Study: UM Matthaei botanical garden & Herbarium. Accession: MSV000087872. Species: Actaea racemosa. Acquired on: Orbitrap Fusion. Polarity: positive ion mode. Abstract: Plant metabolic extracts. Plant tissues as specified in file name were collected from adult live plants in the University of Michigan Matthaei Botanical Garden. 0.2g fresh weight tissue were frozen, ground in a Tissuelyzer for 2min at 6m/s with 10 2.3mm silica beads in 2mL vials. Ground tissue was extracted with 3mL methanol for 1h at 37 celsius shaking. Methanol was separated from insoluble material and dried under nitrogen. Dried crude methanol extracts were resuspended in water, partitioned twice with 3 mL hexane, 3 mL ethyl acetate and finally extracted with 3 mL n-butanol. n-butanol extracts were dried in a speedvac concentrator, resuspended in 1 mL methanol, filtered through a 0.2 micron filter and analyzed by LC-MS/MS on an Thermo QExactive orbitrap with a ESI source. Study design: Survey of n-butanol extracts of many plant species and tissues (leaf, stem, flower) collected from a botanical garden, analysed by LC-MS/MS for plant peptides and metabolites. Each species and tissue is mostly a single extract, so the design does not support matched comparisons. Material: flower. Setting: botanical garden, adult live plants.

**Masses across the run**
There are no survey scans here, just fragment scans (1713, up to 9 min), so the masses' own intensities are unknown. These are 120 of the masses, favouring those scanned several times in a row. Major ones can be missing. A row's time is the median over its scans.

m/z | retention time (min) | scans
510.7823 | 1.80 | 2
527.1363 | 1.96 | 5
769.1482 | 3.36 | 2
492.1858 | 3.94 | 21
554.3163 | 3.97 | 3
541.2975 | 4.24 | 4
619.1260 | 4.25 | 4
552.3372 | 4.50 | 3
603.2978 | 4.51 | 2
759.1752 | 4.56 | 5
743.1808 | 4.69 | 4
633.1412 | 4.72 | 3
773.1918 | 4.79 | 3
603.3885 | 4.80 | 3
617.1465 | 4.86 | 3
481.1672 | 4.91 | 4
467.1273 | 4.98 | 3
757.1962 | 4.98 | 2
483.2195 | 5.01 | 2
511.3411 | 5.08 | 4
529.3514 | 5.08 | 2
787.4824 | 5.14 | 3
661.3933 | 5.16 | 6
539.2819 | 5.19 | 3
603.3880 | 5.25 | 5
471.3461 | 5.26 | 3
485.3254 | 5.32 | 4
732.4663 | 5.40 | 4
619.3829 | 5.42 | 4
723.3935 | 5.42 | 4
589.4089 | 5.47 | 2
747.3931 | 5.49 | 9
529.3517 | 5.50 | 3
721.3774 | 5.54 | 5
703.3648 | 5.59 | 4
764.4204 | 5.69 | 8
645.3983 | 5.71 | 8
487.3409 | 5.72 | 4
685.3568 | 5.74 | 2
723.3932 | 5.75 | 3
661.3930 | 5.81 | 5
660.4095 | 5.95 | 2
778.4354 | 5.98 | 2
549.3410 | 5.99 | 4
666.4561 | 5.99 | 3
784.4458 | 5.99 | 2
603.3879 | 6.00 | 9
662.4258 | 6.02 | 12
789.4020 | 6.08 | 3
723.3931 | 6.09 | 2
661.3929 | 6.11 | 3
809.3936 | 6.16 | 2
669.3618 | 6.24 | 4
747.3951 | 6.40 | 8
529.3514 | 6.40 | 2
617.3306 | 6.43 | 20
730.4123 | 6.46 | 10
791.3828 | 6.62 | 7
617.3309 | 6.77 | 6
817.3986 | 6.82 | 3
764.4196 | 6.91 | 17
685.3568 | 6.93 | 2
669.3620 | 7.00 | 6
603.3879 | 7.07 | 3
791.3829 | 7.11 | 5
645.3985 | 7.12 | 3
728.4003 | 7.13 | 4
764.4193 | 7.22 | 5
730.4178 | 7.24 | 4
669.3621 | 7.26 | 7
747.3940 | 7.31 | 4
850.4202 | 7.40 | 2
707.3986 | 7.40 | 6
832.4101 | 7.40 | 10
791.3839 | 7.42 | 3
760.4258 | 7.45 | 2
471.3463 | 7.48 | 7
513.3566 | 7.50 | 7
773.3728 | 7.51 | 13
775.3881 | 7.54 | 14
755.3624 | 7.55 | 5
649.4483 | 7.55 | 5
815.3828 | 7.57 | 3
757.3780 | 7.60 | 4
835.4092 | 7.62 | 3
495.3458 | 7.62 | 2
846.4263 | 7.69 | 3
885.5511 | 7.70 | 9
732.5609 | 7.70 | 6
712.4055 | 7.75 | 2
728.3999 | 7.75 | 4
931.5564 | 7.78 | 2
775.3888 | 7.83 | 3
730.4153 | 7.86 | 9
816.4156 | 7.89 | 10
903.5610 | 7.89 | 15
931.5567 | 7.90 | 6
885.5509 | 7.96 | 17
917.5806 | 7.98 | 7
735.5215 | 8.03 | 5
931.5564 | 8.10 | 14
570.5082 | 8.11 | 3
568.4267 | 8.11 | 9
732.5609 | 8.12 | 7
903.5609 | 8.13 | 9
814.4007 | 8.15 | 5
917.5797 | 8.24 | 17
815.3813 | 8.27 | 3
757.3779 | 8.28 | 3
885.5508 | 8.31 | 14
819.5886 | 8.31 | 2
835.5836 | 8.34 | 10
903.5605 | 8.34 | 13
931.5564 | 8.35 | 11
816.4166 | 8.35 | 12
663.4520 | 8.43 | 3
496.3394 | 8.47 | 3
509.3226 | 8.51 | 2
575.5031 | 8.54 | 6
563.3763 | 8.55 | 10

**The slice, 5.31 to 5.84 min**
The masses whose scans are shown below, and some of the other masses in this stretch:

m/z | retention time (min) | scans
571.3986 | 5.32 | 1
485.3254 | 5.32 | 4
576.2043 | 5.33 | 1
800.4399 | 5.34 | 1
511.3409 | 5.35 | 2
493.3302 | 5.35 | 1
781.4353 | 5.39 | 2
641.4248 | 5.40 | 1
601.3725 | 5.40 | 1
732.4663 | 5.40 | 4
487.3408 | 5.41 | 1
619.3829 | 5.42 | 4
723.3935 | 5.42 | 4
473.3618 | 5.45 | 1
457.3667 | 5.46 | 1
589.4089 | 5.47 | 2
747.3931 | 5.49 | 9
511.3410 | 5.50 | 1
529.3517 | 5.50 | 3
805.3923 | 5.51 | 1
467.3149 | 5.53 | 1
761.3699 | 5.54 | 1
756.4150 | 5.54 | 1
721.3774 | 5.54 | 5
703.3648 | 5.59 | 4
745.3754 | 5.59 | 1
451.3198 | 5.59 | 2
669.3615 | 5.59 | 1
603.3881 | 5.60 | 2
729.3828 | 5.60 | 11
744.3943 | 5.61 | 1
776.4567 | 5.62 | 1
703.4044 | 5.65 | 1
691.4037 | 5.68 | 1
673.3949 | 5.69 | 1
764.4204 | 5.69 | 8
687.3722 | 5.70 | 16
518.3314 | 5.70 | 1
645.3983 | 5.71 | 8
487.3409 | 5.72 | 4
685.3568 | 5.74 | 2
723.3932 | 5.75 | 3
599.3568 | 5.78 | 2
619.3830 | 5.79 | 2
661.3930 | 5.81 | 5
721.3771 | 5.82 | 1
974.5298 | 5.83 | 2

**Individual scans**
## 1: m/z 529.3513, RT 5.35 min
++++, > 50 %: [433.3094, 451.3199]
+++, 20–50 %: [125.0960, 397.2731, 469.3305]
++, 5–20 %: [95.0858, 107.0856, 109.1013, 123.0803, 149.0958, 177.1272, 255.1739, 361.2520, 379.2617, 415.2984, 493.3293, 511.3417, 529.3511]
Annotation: Composition C32H49O6+; not identified further. (p = 0.98).
Peaks: 95.0858: C7H11+; 107.0856: C8H11+; 109.1013: C8H13+; 123.0803: C8H11O+; 125.0960: C8H13O+; 149.0958: C10H13O+; 177.1272: C12H17O+; 255.1739: C18H23O+; 379.2617: C26H35O2+; 397.2731: C26H37O3+; 415.2984: C30H39O+; 433.3094: C30H41O2+; 451.3199: C30H43O3+ (C2H6O3 lost); 469.3305: C30H45O4+ (C2H4O2 lost); 493.3293: C32H45O4+ (2 H2O lost); 511.3417: C32H47O5+ (H2O lost); 529.3511: C32H49O6+ (precursor)

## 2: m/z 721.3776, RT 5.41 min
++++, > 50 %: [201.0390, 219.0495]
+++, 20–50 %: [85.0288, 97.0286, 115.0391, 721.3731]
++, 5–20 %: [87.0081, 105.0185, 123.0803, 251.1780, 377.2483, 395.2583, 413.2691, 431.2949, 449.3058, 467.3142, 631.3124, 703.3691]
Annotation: Ion formula probably C38H57O13+. (p = 0.64).
Peaks: 85.0288: C4H5O2+; 87.0081: C3H3O3+; 97.0286: C5H5O2+; 105.0185: C3H5O4+; 115.0391: C5H7O3+; 123.0803: C8H11O+; 219.0495: C8H11O7+; 377.2483: C26H33O2+; 395.2583: C26H35O3+; 413.2691: C26H37O4+; 431.2949: C30H39O2+; 449.3058: C30H41O3+; 467.3142: C30H43O4+; 631.3124: C34H47O11+ (C4H10O2 lost); 703.3691: C38H55O12+ (H2O lost); 721.3731: C38H57O13+ (precursor)

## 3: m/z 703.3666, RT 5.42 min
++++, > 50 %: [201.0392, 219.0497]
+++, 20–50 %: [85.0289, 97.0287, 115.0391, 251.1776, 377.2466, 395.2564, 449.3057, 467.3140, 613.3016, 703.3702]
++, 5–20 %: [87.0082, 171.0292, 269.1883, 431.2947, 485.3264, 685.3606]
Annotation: Ion formula probably C36H56NaO12+. Another ion of the same compound would help confirm this. (p = 0.76).
Peaks: 85.0289: C4H5O2+; 87.0082: C3H3O3+; 97.0287: C5H5O2+; 115.0391: C5H7O3+; 171.0292: C7H7O5+; 219.0497: C8H11O7+; 269.1883: C17H26NaO+; 431.2947: C28H40NaO2+; 449.3057: C30H41O3+; 703.3702: C36H56NaO12+ (precursor)

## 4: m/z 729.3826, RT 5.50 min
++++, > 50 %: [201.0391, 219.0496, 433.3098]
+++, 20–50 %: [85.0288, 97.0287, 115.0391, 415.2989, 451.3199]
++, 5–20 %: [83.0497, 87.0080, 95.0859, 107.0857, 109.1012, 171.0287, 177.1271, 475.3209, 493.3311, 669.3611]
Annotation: Ion formula probably C40H57O12+. Another ion of the same compound would help confirm this. (p = 0.57).
Peaks: 83.0497: C5H7O+; 85.0288: C4H5O2+; 87.0080: C3H3O3+; 95.0859: C7H11+; 97.0287: C5H5O2+; 107.0857: C8H11+; 109.1012: C8H13+; 115.0391: C5H7O3+; 171.0287: C7H7O5+; 177.1271: C12H17O+; 219.0496: C8H11O7+; 415.2989: C30H39O+; 433.3098: C30H41O2+; 451.3199: C30H43O3+; 475.3209: C32H43O3+; 493.3311: C32H45O4+; 669.3611: C38H53O10+ (C2H4O2 lost)

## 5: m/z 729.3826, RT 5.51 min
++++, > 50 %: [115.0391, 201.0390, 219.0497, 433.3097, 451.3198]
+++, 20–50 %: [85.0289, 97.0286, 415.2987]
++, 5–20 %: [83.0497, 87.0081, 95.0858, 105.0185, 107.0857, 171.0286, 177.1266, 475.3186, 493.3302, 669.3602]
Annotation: Ion formula probably C40H57O12+. Another ion of the same compound would help confirm this. (p = 0.70).
Peaks: 83.0497: C5H7O+; 85.0289: C4H5O2+; 87.0081: C3H3O3+; 95.0858: C7H11+; 97.0286: C5H5O2+; 105.0185: C3H5O4+; 107.0857: C8H11+; 115.0391: C5H7O3+; 171.0286: C7H7O5+; 177.1266: C12H17O+; 219.0497: C8H11O7+; 415.2987: C30H39O+; 433.3097: C30H41O2+; 451.3198: C30H43O3+; 475.3186: C32H43O3+; 493.3302: C32H45O4+

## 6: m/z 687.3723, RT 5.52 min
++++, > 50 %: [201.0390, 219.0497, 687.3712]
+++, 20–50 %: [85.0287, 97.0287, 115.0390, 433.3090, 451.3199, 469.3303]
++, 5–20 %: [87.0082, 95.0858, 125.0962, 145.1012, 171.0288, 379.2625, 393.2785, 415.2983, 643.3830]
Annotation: Ion formula probably C38H55O11+. (p = 0.76).
Peaks: 85.0287: C4H5O2+; 87.0082: C3H3O3+; 95.0858: C7H11+; 97.0287: C5H5O2+; 115.0390: C5H7O3+; 125.0962: C8H13O+; 145.1012: C11H13+; 171.0288: C7H7O5+; 219.0497: C8H11O7+; 379.2625: C26H35O2+; 393.2785: C27H37O2+; 415.2983: C30H39O+; 433.3090: C30H41O2+; 451.3199: C30H43O3+; 469.3303: C30H45O4+; 643.3830: C37H55O9+ (CO2 lost); 687.3712: C38H55O11+ (precursor)

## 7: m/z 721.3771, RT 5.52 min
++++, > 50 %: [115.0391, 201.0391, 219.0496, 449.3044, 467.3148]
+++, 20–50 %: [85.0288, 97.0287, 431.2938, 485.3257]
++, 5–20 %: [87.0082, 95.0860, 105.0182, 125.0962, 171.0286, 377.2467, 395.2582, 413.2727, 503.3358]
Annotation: Ion formula probably C38H57O13+. (p = 0.64).
Peaks: 85.0288: C4H5O2+; 87.0082: C3H3O3+; 95.0860: C7H11+; 97.0287: C5H5O2+; 105.0182: C3H5O4+; 115.0391: C5H7O3+; 125.0962: C8H13O+; 171.0286: C7H7O5+; 219.0496: C8H11O7+; 377.2467: C26H33O2+; 395.2582: C26H35O3+; 413.2727: C19H41O9+; 431.2938: C30H39O2+; 449.3044: C30H41O3+; 467.3148: C30H43O4+; 485.3257: C30H45O5+; 503.3358: C30H47O6+

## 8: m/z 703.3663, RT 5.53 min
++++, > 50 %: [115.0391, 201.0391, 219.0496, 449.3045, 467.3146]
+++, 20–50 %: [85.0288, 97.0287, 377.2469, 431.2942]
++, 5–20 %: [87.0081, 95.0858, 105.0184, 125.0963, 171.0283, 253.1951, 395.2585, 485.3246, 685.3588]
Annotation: Ion formula probably C36H56NaO12+. Another ion of the same compound would help confirm this. (p = 0.83).
Peaks: 85.0288: C4H5O2+; 87.0081: C3H3O3+; 95.0858: C7H11+; 97.0287: C5H5O2+; 105.0184: C3H5O4+; 115.0391: C5H7O3+; 125.0963: C8H13O+; 171.0283: C7H7O5+; 219.0496: C8H11O7+; 253.1951: C19H25+; 395.2585: C26H35O3+; 431.2942: C28H40NaO2+; 685.3588: C36H54NaO11+ (H2O lost)

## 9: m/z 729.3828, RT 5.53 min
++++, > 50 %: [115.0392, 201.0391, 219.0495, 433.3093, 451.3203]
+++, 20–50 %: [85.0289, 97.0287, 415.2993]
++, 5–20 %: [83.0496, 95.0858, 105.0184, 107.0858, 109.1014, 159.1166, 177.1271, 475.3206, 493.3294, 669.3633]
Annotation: Ion formula probably C40H57O12+. Another ion of the same compound would help confirm this. (p = 0.75).
Peaks: 83.0496: C5H7O+; 85.0289: C4H5O2+; 95.0858: C7H11+; 97.0287: C5H5O2+; 105.0184: C3H5O4+; 107.0858: C8H11+; 109.1014: C8H13+; 115.0392: C5H7O3+; 177.1271: C12H17O+; 219.0495: C8H11O7+; 415.2993: C30H39O+; 433.3093: C30H41O2+; 451.3203: C30H43O3+; 475.3206: C32H43O3+; 493.3294: C32H45O4+; 669.3633: C38H53O10+ (C2H4O2 lost)

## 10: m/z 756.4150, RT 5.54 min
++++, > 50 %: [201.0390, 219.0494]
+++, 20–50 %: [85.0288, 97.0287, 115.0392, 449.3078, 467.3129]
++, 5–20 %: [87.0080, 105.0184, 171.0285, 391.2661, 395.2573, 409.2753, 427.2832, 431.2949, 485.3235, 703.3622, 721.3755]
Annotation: Ion formula probably C38H62NO14+. (p = 0.64).
Peaks: 85.0288: C4H5O2+; 87.0080: C3H3O3+; 97.0287: C5H5O2+; 105.0184: C3H5O4+; 115.0392: C5H7O3+; 171.0285: C7H7O5+; 219.0494: C8H11O7+; 395.2573: C26H35O3+; 409.2753: C27H37O3+; 427.2832: C27H39O4+

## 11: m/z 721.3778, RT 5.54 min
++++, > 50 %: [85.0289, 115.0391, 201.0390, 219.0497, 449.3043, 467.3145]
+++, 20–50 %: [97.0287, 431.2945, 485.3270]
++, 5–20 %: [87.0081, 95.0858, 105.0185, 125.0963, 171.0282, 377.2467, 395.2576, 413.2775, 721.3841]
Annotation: Ion formula probably C38H57O13+. (p = 0.64).
Peaks: 85.0289: C4H5O2+; 87.0081: C3H3O3+; 95.0858: C7H11+; 97.0287: C5H5O2+; 105.0185: C3H5O4+; 115.0391: C5H7O3+; 125.0963: C8H13O+; 171.0282: C7H7O5+; 219.0497: C8H11O7+; 377.2467: C26H33O2+; 395.2576: C26H35O3+; 431.2945: C30H39O2+; 449.3043: C30H41O3+; 467.3145: C30H43O4+; 485.3270: C30H45O5+; 721.3841: C38H57O13+ (precursor)

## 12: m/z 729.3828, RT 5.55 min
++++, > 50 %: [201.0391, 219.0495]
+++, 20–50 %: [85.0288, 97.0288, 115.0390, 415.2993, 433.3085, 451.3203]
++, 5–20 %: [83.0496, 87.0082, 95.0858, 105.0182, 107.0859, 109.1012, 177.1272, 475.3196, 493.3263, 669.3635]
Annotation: Ion formula probably C40H57O12+. Another ion of the same compound would help confirm this. (p = 0.83).
Peaks: 83.0496: C5H7O+; 85.0288: C4H5O2+; 87.0082: C3H3O3+; 95.0858: C7H11+; 97.0288: C5H5O2+; 105.0182: C3H5O4+; 107.0859: C8H11+; 109.1012: C8H13+; 115.0390: C5H7O3+; 177.1272: C12H17O+; 219.0495: C8H11O7+; 415.2993: C30H39O+; 433.3085: C30H41O2+; 451.3203: C30H43O3+; 475.3196: C32H43O3+; 669.3635: C38H53O10+ (C2H4O2 lost)

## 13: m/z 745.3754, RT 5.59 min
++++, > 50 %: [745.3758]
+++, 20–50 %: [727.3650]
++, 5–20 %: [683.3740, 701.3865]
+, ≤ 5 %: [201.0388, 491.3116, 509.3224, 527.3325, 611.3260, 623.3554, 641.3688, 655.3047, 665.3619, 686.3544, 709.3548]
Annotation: Ion formula probably C38H58NaO13+. Another ion of the same compound would help confirm this. (p = 0.75).
Peaks: 491.3116: C30H44NaO4+; 509.3224: C30H46NaO5+; 527.3325: C30H48NaO6+; 683.3740: C37H56NaO10+ (CH2O3 lost); 701.3865: C37H58NaO11+ (CO2 lost); 727.3650: C38H56NaO12+ (H2O lost); 745.3758: C38H58NaO13+ (precursor)

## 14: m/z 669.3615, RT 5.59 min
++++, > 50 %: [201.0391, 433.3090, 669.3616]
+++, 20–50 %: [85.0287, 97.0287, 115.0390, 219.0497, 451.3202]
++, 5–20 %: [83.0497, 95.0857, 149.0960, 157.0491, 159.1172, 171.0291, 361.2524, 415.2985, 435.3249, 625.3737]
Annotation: Ion formula probably C36H54NaO10+. Another ion of the same compound would help confirm this. (p = 0.78).
Peaks: 83.0497: C5H7O+; 85.0287: C4H5O2+; 95.0857: C7H11+; 97.0287: C5H5O2+; 115.0390: C5H7O3+; 149.0960: C10H13O+; 157.0491: C7H9O4+; 171.0291: C7H7O5+; 219.0497: C8H11O7+; 625.3737: C35H54NaO8+ (CO2 lost); 669.3616: C36H54NaO10+ (precursor)

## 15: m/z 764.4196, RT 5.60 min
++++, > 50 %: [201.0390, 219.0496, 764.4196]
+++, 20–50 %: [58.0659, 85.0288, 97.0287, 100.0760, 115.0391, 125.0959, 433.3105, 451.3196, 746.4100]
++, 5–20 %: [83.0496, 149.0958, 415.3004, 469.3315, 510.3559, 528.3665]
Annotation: Mass differences fit H2O to 746.4100. Fragments with one fitting formula: 115.0391 C5H7O3+, 100.0760 C5H10NO+, 97.0287 C5H5O2+, 85.0288 C4H5O2+, 83.0496 C5H7O+, 58.0659 C3H8N+.

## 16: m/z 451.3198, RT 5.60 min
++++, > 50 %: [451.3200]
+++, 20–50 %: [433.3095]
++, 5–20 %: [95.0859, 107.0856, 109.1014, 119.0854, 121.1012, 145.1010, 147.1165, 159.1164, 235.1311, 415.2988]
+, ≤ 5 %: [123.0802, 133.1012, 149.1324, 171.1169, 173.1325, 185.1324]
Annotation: Composition C30H43O3+; not identified further. (p = 0.99).
Peaks: 95.0859: C7H11+; 107.0856: C8H11+; 109.1014: C8H13+; 119.0854: C9H11+; 123.0802: C8H11O+; 133.1012: C10H13+; 145.1010: C11H13+; 147.1165: C11H15+; 149.1324: C11H17+; 171.1169: C13H15+; 173.1325: C13H17+; 185.1324: C14H17+; 415.2988: C30H39O+ (2 H2O lost); 433.3095: C30H41O2+ (H2O lost); 451.3200: C30H43O3+ (precursor)

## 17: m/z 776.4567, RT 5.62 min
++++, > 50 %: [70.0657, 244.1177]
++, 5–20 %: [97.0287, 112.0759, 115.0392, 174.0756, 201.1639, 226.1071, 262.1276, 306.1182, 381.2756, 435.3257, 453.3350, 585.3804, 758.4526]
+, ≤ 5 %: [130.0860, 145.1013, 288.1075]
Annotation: Fragments with one fitting formula: 115.0392 C5H7O3+, 112.0759 C6H10NO+, 97.0287 C5H5O2+, 70.0657 C4H8N+. Possible markers: 70.0657 (proline immonium).

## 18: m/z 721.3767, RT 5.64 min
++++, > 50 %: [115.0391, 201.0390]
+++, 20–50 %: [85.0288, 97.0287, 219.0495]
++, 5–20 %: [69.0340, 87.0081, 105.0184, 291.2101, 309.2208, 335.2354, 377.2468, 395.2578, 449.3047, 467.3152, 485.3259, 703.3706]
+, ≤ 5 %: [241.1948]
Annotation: Ion formula probably C38H57O13+. (p = 0.64).
Peaks: 69.0340: C4H5O+; 85.0288: C4H5O2+; 87.0081: C3H3O3+; 97.0287: C5H5O2+; 105.0184: C3H5O4+; 115.0391: C5H7O3+; 219.0495: C8H11O7+; 241.1948: C18H25+; 291.2101: C22H27+; 309.2208: C22H29O+; 377.2468: C26H33O2+; 395.2578: C26H35O3+; 449.3047: C30H41O3+; 467.3152: C30H43O4+; 485.3259: C30H45O5+; 703.3706: C38H55O12+ (H2O lost)

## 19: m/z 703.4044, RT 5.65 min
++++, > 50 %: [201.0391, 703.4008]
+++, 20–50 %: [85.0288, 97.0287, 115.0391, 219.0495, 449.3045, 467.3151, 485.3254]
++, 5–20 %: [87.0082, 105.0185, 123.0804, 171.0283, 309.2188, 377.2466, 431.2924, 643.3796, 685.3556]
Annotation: Tentative formulas, best first: C32H64O14P+ 0.12. Fragments with one fitting formula: 115.0391 C5H7O3+, 105.0185 C3H5O4+, 97.0287 C5H5O2+, 87.0082 C3H3O3+, 85.0288 C4H5O2+.

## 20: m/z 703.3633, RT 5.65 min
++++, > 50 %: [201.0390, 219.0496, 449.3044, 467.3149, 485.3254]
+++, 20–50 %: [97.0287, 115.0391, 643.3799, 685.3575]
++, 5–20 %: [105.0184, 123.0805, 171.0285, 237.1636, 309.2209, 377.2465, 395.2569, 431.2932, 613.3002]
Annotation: Tentative formulas, best first: C36H56NaO12+ 0.10. Fragments with one fitting formula: 123.0805 C8H11O+, 115.0391 C5H7O3+, 105.0184 C3H5O4+, 97.0287 C5H5O2+.

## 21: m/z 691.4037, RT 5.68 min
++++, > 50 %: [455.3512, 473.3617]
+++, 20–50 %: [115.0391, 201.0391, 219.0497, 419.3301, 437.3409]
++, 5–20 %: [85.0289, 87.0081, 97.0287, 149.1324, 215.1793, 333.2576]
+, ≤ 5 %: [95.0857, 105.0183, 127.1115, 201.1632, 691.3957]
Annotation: Ion formula probably C38H59O11+. (p = 0.81).
Peaks: 85.0289: C4H5O2+; 87.0081: C3H3O3+; 95.0857: C7H11+; 97.0287: C5H5O2+; 105.0183: C3H5O4+; 115.0391: C5H7O3+; 127.1115: C8H15O+; 149.1324: C11H17+; 201.1632: C15H21+; 215.1793: C16H23+; 219.0497: C8H11O7+; 333.2576: C25H33+; 419.3301: C30H43O+; 437.3409: C30H45O2+; 455.3512: C30H47O3+; 473.3617: C30H49O4+

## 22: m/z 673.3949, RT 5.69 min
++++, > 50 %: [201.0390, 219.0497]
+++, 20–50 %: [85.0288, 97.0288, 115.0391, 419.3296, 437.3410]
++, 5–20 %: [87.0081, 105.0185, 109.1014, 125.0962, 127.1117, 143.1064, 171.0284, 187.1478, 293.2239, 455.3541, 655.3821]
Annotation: Ion formula probably C38H57O10+. (p = 0.81).
Peaks: 85.0288: C4H5O2+; 87.0081: C3H3O3+; 97.0288: C5H5O2+; 105.0185: C3H5O4+; 109.1014: C8H13+; 115.0391: C5H7O3+; 125.0962: C8H13O+; 127.1117: C8H15O+; 143.1064: C8H15O2+; 171.0284: C7H7O5+; 219.0497: C8H11O7+; 419.3296: C30H43O+; 437.3410: C30H45O2+; 455.3541: C30H47O3+; 655.3821: C38H55O9+ (H2O lost)

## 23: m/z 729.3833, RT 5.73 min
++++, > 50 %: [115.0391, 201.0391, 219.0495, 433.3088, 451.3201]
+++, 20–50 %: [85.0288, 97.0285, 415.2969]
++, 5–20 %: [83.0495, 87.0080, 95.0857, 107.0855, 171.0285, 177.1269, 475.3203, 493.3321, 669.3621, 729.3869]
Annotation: Composition C40H57O12+; not identified further. Another ion of the same compound would help confirm this. (p = 0.90).
Peaks: 83.0495: C5H7O+; 85.0288: C4H5O2+; 87.0080: C3H3O3+; 95.0857: C7H11+; 97.0285: C5H5O2+; 107.0855: C8H11+; 115.0391: C5H7O3+; 171.0285: C7H7O5+; 177.1269: C12H17O+; 219.0495: C8H11O7+; 433.3088: C30H41O2+; 451.3201: C30H43O3+; 475.3203: C32H43O3+; 493.3321: C32H45O4+; 669.3621: C38H53O10+ (C2H4O2 lost); 729.3869: C40H57O12+ (precursor)

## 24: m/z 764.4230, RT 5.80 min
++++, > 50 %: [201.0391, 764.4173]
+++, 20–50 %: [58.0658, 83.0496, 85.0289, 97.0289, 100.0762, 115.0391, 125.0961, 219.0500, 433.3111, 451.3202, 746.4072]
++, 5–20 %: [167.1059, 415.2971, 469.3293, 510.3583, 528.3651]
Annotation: Fragments with one fitting formula: 115.0391 C5H7O3+, 100.0762 C5H10NO+, 97.0289 C5H5O2+, 85.0289 C4H5O2+, 83.0496 C5H7O+, 58.0658 C3H8N+.

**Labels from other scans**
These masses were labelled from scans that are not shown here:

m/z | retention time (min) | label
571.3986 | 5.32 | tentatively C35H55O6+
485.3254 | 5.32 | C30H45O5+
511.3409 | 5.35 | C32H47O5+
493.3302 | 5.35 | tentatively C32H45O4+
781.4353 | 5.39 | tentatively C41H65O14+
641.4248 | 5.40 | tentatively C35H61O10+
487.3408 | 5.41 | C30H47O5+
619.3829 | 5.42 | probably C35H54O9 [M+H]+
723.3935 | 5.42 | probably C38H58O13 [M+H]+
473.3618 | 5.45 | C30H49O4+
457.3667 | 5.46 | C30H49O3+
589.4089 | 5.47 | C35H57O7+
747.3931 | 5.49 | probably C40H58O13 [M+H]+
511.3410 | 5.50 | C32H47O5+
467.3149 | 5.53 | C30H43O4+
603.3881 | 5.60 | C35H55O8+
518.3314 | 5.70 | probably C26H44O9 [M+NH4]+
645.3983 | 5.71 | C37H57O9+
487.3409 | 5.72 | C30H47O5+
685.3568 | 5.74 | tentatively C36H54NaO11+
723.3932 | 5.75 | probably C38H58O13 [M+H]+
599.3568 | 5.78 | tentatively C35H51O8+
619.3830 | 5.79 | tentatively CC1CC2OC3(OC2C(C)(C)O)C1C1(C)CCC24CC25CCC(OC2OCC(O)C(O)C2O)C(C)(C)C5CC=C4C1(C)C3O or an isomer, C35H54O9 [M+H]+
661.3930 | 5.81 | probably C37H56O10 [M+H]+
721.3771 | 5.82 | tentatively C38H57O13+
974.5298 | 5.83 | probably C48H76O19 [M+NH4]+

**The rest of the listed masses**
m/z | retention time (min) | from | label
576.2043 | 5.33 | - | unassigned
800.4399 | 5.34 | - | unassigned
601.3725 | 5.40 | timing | probably [M+H-H2O]+ of the molecule that gives 619.3829 (C35H54O9)
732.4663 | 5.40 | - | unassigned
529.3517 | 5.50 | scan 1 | C32H49O6+
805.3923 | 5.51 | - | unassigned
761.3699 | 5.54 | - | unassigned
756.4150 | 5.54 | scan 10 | tentatively C38H62NO14+
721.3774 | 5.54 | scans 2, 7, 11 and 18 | tentatively C38H57O13+
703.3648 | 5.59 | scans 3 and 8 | tentatively C36H56NaO12+
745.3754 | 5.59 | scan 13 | tentatively C38H58NaO13+
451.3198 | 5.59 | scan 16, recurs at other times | C30H43O3+ (perhaps background, or a peak's tail)
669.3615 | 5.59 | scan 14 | tentatively C36H54NaO10+
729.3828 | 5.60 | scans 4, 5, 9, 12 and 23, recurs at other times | tentatively C40H57O12+ (perhaps background, or a peak's tail)
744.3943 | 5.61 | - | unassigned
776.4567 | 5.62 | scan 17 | unassigned
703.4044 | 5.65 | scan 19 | unassigned
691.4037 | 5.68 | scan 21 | tentatively C38H59O11+
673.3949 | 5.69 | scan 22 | tentatively C38H57O10+
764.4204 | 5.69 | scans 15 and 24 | unassigned
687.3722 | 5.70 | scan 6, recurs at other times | tentatively C38H55O11+ (perhaps background, or a peak's tail)

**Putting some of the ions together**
- At 5.42 min, 2 masses probably come from one molecule, C35H54O9: 619.3829 [M+H]+ and 601.3725 [M+H-H2O]+.